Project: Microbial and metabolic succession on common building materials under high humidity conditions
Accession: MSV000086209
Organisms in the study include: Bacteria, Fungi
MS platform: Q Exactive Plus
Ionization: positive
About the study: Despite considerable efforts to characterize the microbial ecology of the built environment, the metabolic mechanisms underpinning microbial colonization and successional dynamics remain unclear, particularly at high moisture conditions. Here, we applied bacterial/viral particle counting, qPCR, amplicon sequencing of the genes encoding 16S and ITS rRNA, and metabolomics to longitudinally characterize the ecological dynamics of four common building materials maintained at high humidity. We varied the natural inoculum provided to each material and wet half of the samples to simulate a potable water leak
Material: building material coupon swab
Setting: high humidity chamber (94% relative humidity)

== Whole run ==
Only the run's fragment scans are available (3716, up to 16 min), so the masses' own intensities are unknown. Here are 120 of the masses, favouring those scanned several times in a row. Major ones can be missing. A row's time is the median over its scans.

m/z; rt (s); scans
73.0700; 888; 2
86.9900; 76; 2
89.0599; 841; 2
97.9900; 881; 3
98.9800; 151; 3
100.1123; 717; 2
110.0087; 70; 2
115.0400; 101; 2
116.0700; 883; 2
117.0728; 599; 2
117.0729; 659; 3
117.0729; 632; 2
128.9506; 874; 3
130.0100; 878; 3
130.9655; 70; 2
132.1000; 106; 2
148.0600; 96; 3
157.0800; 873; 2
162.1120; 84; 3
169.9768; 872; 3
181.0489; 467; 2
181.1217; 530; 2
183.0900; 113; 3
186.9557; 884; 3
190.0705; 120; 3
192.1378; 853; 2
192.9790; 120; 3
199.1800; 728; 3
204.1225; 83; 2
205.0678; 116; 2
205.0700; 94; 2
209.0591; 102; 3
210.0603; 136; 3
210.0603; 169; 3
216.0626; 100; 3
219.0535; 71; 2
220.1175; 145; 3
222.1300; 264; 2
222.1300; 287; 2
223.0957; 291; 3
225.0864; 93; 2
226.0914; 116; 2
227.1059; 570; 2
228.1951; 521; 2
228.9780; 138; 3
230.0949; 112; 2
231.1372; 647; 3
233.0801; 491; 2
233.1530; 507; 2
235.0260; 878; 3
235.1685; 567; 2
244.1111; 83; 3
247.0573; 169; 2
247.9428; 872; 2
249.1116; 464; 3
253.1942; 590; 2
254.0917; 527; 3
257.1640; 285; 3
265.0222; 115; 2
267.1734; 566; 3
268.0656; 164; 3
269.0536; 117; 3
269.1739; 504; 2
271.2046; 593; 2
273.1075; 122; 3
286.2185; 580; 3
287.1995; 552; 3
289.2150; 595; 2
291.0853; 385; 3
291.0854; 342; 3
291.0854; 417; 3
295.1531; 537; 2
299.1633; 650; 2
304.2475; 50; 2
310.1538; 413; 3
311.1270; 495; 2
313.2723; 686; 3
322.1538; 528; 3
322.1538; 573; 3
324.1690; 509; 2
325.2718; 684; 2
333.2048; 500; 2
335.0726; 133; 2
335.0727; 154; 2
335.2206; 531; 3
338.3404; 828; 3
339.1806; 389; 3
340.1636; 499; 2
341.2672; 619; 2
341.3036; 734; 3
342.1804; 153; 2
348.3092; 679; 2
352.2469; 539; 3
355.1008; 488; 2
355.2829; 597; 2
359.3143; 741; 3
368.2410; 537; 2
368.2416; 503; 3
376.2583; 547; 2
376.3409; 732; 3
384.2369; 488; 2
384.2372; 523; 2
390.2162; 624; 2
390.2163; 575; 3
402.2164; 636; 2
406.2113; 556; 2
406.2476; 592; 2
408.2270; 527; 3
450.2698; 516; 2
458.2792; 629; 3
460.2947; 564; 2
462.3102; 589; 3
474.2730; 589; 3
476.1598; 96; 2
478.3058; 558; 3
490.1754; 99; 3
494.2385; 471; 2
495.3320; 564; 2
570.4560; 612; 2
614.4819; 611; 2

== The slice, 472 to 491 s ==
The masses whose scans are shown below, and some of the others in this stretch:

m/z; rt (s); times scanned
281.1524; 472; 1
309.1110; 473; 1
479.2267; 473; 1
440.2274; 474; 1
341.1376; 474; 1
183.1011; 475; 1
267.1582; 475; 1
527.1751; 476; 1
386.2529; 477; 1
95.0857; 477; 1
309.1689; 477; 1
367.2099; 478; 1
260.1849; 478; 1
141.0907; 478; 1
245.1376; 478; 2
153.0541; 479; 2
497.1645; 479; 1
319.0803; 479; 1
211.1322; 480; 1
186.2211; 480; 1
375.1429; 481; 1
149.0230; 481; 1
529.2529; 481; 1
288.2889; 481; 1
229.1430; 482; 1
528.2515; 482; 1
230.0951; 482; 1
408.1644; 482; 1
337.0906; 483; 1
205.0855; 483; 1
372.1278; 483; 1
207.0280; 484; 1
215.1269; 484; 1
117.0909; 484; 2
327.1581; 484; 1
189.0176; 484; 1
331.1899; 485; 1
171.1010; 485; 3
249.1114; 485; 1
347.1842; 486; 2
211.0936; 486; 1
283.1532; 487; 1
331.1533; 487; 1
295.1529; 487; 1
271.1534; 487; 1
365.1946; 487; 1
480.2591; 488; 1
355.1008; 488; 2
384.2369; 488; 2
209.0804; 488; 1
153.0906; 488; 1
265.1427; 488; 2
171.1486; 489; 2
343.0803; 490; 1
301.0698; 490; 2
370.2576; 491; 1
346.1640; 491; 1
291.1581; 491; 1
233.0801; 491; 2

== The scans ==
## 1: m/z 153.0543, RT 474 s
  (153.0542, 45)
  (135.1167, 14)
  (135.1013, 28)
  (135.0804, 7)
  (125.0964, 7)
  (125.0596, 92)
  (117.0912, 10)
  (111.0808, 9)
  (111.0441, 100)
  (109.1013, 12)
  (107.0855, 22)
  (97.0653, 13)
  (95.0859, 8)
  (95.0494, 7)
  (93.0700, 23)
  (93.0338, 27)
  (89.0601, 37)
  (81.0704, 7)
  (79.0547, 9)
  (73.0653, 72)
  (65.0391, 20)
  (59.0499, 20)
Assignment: [M+H]+ of C8H8O3; a weak lead is Vanillin, COc1cc(C=O)ccc1O or something close to it. Estimated probability 0.54.
Ranked candidates for C8H8O3 [M+H]+:
Vanillin, COc1cc(C=O)ccc1O: 0.35
5-methoxy-6-oxocyclohexa-1,3-diene-1-carbaldehyde, COC1C=CC=C(C=O)C1=O: 0.07
not listed: 0.58
Annotated peaks:
153.0542: C8H9O3+ precursor
125.0596: C7H9O2+ (CO lost)
111.0441: C6H7O2+ (C2H2O lost)
97.0653: C6H9O+ (C2O2 lost)
95.0494: C6H7O+ (C2H2O2 lost)
93.0338: C6H5O+ (C2H4O2 lost)
81.0704: C6H9+ (C2O3 lost)
79.0547: C6H7+ (C2H2O3 lost)
65.0391: C5H5+ (C3H4O3 lost)

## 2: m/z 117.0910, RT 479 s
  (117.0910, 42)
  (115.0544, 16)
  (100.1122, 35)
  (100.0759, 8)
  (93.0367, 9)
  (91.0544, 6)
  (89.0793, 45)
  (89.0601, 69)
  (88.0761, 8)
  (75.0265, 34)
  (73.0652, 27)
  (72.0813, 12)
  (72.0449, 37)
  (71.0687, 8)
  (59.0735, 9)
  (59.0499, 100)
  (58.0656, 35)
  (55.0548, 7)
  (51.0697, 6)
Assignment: Best ion formula, uncertain: C6H13O2+.

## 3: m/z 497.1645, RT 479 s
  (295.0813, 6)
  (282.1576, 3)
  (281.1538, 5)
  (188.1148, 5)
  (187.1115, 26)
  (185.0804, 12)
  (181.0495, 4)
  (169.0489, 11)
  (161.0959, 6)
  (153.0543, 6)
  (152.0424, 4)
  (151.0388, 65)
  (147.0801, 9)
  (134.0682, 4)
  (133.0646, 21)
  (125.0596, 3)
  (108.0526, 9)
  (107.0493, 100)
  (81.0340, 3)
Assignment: Likely formula C23H28O12 ([M+H]+, ion C23H29O12+). Estimated probability 0.99. Class: Tannins.
Ranked candidates for C23H28O12 [M+H]+:
COc1cc(C(=O)OCC2OC(Oc3cc(OC)c(OC)c(OC)c3)C(O)C(O)C2O)ccc1O: 0.13
not listed: 0.87
Annotated peaks:
295.0813: C14H15O7+
281.1538: C19H21O2+
187.1115: C13H15O+
185.0804: C9H13O4+
181.0495: C9H9O4+
169.0489: C8H9O4+
161.0959: C11H13O+
153.0543: C8H9O3+
151.0388: C8H7O3+
147.0801: C10H11O+
133.0646: C9H9O+
107.0493: C7H7O+

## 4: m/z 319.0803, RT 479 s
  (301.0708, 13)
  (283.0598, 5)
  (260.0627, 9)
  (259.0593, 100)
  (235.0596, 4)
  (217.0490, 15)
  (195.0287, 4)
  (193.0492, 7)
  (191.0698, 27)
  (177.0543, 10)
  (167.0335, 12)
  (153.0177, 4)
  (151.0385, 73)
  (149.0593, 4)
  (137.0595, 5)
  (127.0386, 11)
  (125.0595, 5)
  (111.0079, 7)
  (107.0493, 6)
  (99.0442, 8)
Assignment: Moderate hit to Octoketide 4b, Cc1cc(O)cc2c1C(=O)CC(O)(Cc1cc(=O)cc(O)o1)O2; C16H14O7 as [M+H]+. The formula is firmer than the structure.
Annotated peaks:
301.0708: C16H13O6+ (H2O lost)
259.0593: C14H11O5+ (C2H4O2 lost)
217.0490: C12H9O4+
195.0287: C9H7O5+
193.0492: C10H9O4+
191.0698: C11H11O3+
153.0177: C7H5O4+
151.0385: C8H7O3+
127.0386: C6H7O3+
125.0595: C7H9O2+
111.0079: C5H3O3+

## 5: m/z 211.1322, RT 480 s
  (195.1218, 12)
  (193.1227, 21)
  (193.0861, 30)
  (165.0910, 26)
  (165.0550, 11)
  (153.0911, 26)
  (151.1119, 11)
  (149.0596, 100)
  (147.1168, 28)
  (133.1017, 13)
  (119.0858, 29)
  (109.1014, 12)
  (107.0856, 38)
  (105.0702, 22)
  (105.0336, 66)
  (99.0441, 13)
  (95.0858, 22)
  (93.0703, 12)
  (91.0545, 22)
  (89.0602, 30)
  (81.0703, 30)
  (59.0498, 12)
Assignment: Ion formula C12H19O3+; adduct and structure open. Estimated probability 1.00.
Annotated peaks:
193.1227: C12H17O2+ (H2O lost)
165.0910: C10H13O2+ (C2H6O lost)
153.0911: C9H13O2+ (C3H6O lost)
151.1119: C10H15O+ (C2H4O2 lost)
149.0596: C9H9O2+
147.1168: C11H15+ (CH2O2 + H2O lost)
133.1017: C10H13+ (C2H6O3 lost)
119.0858: C9H11+ (C3H8O3 lost)
109.1014: C8H13+
107.0856: C8H11+
105.0702: C8H9+
105.0336: C7H5O+
99.0441: C5H7O2+
95.0858: C7H11+
93.0703: C7H9+
91.0545: C7H7+
81.0703: C6H9+
59.0498: C3H7O+

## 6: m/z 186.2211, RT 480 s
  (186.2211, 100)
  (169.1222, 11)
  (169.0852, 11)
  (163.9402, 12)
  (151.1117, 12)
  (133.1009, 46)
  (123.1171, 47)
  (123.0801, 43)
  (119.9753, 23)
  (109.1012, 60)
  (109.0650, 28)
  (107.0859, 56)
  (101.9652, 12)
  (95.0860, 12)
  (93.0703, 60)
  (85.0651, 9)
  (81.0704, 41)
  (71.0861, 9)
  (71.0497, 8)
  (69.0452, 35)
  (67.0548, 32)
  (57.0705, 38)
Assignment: Ion formula C12H28N+; adduct and structure open. Much of the strong signal is not assigned to this ion.

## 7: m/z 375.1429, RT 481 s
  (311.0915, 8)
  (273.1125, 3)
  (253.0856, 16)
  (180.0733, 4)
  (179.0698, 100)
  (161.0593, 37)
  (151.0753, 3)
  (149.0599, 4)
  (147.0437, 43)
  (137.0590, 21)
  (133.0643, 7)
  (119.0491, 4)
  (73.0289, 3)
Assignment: Likely formula C20H22O7 ([M+H]+, ion C20H23O7+). Estimated probability 0.76.
Ranked candidates for C20H22O7 [M+H]+:
Erythro-Guaiacylglycerol-beta-coniferyl aldehyde ether, COc1cc(C(O)C(CO)Oc2ccc(C=CC=O)cc2OC)ccc1O: 0.21
COc1cc(C(O)C(O)COc2ccc(C=CC=O)cc2OC)ccc1O: 0.12
not listed: 0.67
Annotated peaks:
311.0915: C18H15O5+
253.0856: C16H13O3+
179.0698: C10H11O3+
161.0593: C10H9O2+
147.0437: C9H7O2+
137.0590: C8H9O2+
133.0643: C9H9O+
119.0491: C8H7O+

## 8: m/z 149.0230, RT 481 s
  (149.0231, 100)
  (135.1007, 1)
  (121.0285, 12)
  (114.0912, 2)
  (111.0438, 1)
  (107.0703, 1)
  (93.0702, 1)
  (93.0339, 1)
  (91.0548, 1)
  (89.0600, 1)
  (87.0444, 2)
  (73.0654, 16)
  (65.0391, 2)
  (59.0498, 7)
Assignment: Ion formula C8H5O3+; adduct and structure open.

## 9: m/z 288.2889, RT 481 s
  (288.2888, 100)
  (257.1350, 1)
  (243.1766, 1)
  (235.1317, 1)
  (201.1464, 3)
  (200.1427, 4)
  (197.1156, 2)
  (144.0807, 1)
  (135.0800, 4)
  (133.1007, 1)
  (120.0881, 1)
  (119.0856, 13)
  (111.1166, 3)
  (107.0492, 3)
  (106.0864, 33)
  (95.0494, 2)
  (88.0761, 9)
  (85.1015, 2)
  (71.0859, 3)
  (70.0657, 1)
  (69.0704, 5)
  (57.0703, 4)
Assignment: Ion formula C17H38NO2+; adduct and structure open. Estimated probability 0.95.
Annotated peaks:
288.2888: C17H38NO2+ precursor
111.1166: C8H15+
106.0864: C4H12NO2+
88.0761: C4H10NO+
85.1015: C6H13+
71.0859: C5H11+
70.0657: C4H8N+
69.0704: C5H9+
57.0703: C4H9+

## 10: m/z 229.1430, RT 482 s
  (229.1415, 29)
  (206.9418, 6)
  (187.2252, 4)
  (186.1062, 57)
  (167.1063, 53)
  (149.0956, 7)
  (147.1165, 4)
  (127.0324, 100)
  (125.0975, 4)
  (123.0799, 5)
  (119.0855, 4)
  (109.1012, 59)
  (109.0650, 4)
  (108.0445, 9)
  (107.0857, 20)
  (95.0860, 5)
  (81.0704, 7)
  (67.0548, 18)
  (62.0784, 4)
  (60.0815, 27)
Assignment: Likely formula C12H20O4 ([M+H]+, ion C12H21O4+). Much of the strong signal is not assigned to this ion.

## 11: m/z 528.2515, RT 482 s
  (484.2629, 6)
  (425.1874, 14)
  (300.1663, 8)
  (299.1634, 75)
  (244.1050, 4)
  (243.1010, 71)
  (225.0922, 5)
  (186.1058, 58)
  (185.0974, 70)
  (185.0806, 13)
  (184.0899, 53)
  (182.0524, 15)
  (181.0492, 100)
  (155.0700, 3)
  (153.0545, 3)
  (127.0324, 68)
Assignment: Ranked ion formulas (unconfirmed): C28H38N3O5S+, score 0.09.

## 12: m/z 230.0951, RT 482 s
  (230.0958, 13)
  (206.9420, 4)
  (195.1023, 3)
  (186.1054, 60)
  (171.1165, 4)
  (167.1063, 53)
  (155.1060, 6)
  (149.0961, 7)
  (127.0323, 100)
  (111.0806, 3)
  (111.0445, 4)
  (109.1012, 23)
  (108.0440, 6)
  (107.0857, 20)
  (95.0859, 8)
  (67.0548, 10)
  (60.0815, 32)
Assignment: Ion formula C9H16N3O2S+; adduct and structure open. Estimated probability 1.00. Class: Carboxylic acids and derivatives.
Annotated peaks:
230.0958: C9H16N3O2S+ precursor
186.1054: C8H16N3S+ (CO2 lost)
127.0323: C5H7N2S+
109.1012: C8H13+
108.0440: C6H6NO+
107.0857: C8H11+
95.0859: C7H11+
67.0548: C5H7+
60.0815: C3H10N+

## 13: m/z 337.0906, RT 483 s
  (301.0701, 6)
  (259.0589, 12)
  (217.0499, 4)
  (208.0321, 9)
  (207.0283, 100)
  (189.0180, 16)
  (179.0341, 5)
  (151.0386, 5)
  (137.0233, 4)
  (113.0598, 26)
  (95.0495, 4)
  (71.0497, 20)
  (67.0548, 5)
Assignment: Best ion formula, uncertain: C16H17O8+. Estimated probability 0.66.
Annotated peaks:
301.0701: C16H13O6+ (2 H2O lost)
259.0589: C14H11O5+ (C2H6O3 lost)
207.0283: C10H7O5+
179.0341: C9H7O4+
151.0386: C8H7O3+
137.0233: C7H5O3+
113.0598: C6H9O2+
95.0495: C6H7O+
71.0497: C4H7O+
67.0548: C5H7+

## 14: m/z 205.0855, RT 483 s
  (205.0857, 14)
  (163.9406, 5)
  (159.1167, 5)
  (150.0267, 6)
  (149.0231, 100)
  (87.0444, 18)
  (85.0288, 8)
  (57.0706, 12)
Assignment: Ion formula C12H13O3+; adduct and structure open. Estimated probability 1.00.
Annotated peaks:
205.0857: C12H13O3+ precursor
149.0231: C8H5O3+ (C4H8 lost)
87.0444: C4H7O2+
85.0288: C4H5O2+
57.0706: C4H9+

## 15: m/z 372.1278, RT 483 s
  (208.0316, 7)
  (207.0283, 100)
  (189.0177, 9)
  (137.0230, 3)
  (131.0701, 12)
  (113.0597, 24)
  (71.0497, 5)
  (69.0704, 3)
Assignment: Ion formula C16H22NO9+; adduct and structure open. Estimated probability 1.00.
Annotated peaks:
207.0283: C10H7O5+
131.0701: C6H11O3+
113.0597: C6H9O2+
71.0497: C4H7O+

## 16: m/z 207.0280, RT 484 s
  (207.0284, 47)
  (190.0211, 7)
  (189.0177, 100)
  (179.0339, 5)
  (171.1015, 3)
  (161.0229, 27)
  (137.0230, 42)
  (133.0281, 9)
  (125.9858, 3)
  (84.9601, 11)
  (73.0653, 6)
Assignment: Ion formula C10H7O5+; adduct and structure open. Estimated probability 1.00.
Annotated peaks:
207.0284: C10H7O5+ precursor
179.0339: C9H7O4+ (CO lost)
161.0229: C9H5O3+ (CH2O2 lost)
137.0230: C7H5O3+ (C3H2O2 lost)
133.0281: C8H5O2+ (C2H2O3 lost)

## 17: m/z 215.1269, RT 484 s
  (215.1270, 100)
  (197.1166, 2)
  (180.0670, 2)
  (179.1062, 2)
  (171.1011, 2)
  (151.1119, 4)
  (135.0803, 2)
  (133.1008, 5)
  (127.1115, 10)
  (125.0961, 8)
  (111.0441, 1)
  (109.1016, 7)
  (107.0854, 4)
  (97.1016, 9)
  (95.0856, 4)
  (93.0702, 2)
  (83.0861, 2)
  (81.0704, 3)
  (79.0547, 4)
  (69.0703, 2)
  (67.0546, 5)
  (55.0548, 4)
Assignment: Ion formula C11H19O4+; adduct and structure open. Estimated probability 0.99.
Annotated peaks:
215.1270: C11H19O4+ precursor
197.1166: C11H17O3+ (H2O lost)
179.1062: C11H15O2+ (2 H2O lost)
171.1011: C9H15O3+ (C2H4O lost)
151.1119: C10H15O+ (CH2O2 + H2O lost)
135.0803: C9H11O+
133.1008: C10H13+
127.1115: C8H15O+ (C3H4O3 lost)
125.0961: C8H13O+ (C3H6O3 lost)
111.0441: C6H7O2+
109.1016: C8H13+
107.0854: C8H11+
97.1016: C7H13+
95.0856: C7H11+
93.0702: C7H9+
83.0861: C6H11+
81.0704: C6H9+
79.0547: C6H7+
69.0703: C5H9+
67.0546: C5H7+
55.0548: C4H7+

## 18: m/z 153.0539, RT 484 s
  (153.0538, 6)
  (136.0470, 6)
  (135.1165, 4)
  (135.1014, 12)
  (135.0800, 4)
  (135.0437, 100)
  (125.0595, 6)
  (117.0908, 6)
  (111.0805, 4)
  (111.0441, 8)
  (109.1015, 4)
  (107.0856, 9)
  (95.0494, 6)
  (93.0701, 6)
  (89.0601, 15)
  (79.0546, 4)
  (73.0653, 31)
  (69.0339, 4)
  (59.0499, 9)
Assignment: Ion formula C8H9O3+; adduct and structure open. Estimated probability 1.00.
Annotated peaks:
153.0538: C8H9O3+ precursor
135.0437: C8H7O2+ (H2O lost)
125.0595: C7H9O2+ (CO lost)
111.0441: C6H7O2+ (C2H2O lost)
95.0494: C6H7O+ (C2H2O2 lost)

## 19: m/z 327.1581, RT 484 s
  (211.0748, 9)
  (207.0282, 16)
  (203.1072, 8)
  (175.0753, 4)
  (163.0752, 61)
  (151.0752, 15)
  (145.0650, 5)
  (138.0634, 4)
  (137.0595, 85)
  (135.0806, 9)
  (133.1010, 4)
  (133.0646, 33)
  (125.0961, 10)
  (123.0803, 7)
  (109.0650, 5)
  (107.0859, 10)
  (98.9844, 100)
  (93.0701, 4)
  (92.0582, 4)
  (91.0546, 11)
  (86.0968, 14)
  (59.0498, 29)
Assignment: Low-mass fragments fit 135.0806 C9H11O+, 125.0961 C8H13O+, 109.0650 C7H9O+, 107.0859 C8H11+, 91.0546 C7H7+, 86.0968 C5H12N+, 59.0498 C3H7O+.

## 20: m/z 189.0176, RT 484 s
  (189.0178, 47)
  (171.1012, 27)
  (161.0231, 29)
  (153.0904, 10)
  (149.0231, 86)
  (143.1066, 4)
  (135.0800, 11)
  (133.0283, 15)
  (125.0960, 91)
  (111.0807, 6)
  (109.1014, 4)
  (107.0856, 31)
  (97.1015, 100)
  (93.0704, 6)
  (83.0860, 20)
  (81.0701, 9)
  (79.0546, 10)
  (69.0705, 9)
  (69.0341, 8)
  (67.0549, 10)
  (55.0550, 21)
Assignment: Best ion formula, uncertain: C10H5O4+. Much of the strong signal is not assigned to this ion.

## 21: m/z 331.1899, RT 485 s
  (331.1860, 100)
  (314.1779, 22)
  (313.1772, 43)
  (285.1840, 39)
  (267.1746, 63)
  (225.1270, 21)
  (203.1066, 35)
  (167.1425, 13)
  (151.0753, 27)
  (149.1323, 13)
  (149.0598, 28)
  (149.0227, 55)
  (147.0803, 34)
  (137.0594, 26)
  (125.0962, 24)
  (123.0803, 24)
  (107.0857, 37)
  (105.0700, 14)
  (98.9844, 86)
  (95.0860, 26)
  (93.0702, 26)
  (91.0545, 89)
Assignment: Mass differences fit CH2O2 to 285.1840, CH2O2 + H2O to 267.1746. Low-mass fragments fit 149.1323 C11H17+, 125.0962 C8H13O+, 107.0857 C8H11+, 105.0700 C8H9+, 95.0860 C7H11+, 93.0702 C7H9+, 91.0545 C7H7+. Commonly read as 91.0545 (benzyl or tropylium), though other structures fit.

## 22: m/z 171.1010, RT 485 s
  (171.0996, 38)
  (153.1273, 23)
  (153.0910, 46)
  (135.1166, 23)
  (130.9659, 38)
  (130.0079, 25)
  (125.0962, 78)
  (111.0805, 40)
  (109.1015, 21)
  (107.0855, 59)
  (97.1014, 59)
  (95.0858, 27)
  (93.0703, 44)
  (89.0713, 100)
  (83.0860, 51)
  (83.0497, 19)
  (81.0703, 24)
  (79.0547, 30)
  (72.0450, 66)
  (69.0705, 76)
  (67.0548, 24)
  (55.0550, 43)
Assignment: Likely formula C9H14O3 ([M+H]+, ion C9H15O3+). This scan alone may not settle the call. Estimated probability 0.85.
Annotated peaks:
171.0996: C9H15O3+ precursor
153.0910: C9H13O2+ (H2O lost)
125.0962: C8H13O+ (CH2O2 lost)
111.0805: C7H11O+ (C2H4O2 lost)
109.1015: C8H13+ (CH2O3 lost)
107.0855: C8H11+ (CH2O2 + H2O lost)
97.1014: C7H13+ (C2H2O3 lost)
95.0858: C7H11+ (C2H4O3 lost)
93.0703: C7H9+ (C2H6O3 lost)
83.0860: C6H11+ (C3H4O3 lost)
83.0497: C5H7O+ (C4H8O2 lost)
81.0703: C6H9+ (C3H6O3 lost)
79.0547: C6H7+ (C3H8O3 lost)
69.0705: C5H9+
67.0548: C5H7+
55.0550: C4H7+

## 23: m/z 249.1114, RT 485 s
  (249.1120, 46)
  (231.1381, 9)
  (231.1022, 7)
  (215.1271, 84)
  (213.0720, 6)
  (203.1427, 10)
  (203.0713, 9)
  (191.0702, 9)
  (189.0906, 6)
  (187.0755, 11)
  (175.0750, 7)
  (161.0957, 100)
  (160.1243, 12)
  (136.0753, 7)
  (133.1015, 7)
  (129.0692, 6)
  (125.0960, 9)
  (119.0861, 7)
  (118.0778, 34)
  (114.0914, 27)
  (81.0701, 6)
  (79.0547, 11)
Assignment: Best ion formula, uncertain: C14H17O4+. Estimated probability 0.73.
Annotated peaks:
249.1120: C14H17O4+ precursor
231.1022: C14H15O3+ (H2O lost)
203.0713: C12H11O3+ (C2H6O lost)
191.0702: C11H11O3+ (C3H6O lost)
189.0906: C12H13O2+ (C2H4O2 lost)
187.0755: C12H11O2+ (C2H6O2 lost)
175.0750: C11H11O2+ (C3H6O2 lost)
161.0957: C11H13O+ (C3H4O3 lost)
160.1243: C12H16+•
133.1015: C10H13+
129.0692: C10H9+
125.0960: C8H13O+
119.0861: C9H11+
118.0778: C9H10+•
81.0701: C6H9+
79.0547: C6H7+

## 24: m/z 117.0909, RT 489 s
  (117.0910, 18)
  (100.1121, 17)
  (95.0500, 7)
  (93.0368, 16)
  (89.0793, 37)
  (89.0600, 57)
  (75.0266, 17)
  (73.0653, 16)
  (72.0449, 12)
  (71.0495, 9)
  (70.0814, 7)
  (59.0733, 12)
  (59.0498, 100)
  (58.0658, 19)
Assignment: Best ion formula, uncertain: C6H13O2+. Estimated probability 0.76.
Annotated peaks:
117.0910: C6H13O2+ precursor
89.0600: C4H9O2+ (C2H4 lost)
73.0653: C4H9O+ (C2H4O lost)
71.0495: C4H7O+ (C2H6O lost)
59.0498: C3H7O+ (C3H6O lost)

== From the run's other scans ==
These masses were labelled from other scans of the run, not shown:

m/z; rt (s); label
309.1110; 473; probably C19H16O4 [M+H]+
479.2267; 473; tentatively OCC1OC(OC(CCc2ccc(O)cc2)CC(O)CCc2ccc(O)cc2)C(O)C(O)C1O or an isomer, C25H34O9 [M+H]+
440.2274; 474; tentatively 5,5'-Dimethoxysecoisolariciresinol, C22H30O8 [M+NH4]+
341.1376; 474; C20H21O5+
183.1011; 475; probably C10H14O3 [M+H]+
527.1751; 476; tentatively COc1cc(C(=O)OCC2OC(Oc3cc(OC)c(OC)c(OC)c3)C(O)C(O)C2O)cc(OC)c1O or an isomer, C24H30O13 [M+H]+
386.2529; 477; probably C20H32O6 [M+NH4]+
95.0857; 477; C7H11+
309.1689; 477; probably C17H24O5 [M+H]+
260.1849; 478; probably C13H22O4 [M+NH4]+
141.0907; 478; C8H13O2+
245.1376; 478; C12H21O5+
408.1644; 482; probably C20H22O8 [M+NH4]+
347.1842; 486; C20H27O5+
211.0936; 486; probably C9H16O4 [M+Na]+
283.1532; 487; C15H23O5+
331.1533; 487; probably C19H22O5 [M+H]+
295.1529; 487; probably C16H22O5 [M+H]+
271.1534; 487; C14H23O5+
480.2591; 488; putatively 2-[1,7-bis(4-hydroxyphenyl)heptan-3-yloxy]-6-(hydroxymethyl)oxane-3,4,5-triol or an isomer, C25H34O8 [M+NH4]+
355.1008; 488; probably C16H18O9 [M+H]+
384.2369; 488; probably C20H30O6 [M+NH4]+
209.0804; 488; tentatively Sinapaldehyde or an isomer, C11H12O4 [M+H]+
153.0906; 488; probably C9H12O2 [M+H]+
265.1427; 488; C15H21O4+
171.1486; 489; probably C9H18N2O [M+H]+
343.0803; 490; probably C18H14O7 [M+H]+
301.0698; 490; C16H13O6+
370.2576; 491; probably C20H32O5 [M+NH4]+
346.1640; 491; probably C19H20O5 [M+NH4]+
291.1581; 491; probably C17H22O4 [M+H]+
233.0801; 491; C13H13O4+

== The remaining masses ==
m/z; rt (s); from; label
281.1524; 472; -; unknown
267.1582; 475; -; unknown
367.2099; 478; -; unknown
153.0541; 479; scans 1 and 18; tentatively Vanillin or an isomer, C8H8O3 [M+H]+
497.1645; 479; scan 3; probably C23H28O12 [M+H]+
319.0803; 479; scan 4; tentatively Octoketide 4b or an isomer, C16H14O7 [M+H]+
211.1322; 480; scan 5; C12H19O3+
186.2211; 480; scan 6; probably C12H28N+ (the spectrum may be mixed)
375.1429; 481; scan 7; probably C20H22O7 [M+H]+
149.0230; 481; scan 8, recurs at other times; probably C8H5O3+ (perhaps background, or a peak's tail)
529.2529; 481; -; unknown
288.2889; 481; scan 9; C17H38NO2+
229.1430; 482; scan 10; probably C12H20O4 [M+H]+ (the spectrum may be mixed)
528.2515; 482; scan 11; unknown
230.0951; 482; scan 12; C9H16N3O2S+
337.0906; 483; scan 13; tentatively C16H17O8+
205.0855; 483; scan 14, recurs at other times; C12H13O3+ (perhaps background, or a peak's tail)
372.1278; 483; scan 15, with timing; probably [M+NH4]+ of the molecule that gives 355.1008 (C16H18O9)
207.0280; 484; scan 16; C10H7O5+
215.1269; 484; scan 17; C11H19O4+
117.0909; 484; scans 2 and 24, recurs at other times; tentatively C6H13O2+ (perhaps background, or a peak's tail)
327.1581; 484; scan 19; unknown
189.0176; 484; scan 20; tentatively C10H5O4+ (the spectrum may be mixed)
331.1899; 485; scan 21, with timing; probably [M+H-2H2O]+ of the molecule that gives 384.2369 (C20H30O6)
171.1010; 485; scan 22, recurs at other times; probably C9H14O3 [M+H]+ (perhaps background, or a peak's tail)
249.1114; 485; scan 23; tentatively C14H17O4+
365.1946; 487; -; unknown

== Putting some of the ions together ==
- At 488 s, 2 masses probably come from one molecule, C16H18O9: 355.1008 [M+H]+ and 372.1278 [M+NH4]+.
- At 488 s, 2 masses probably come from one molecule, C20H30O6: 384.2369 [M+NH4]+ and 331.1899 [M+H-2H2O]+.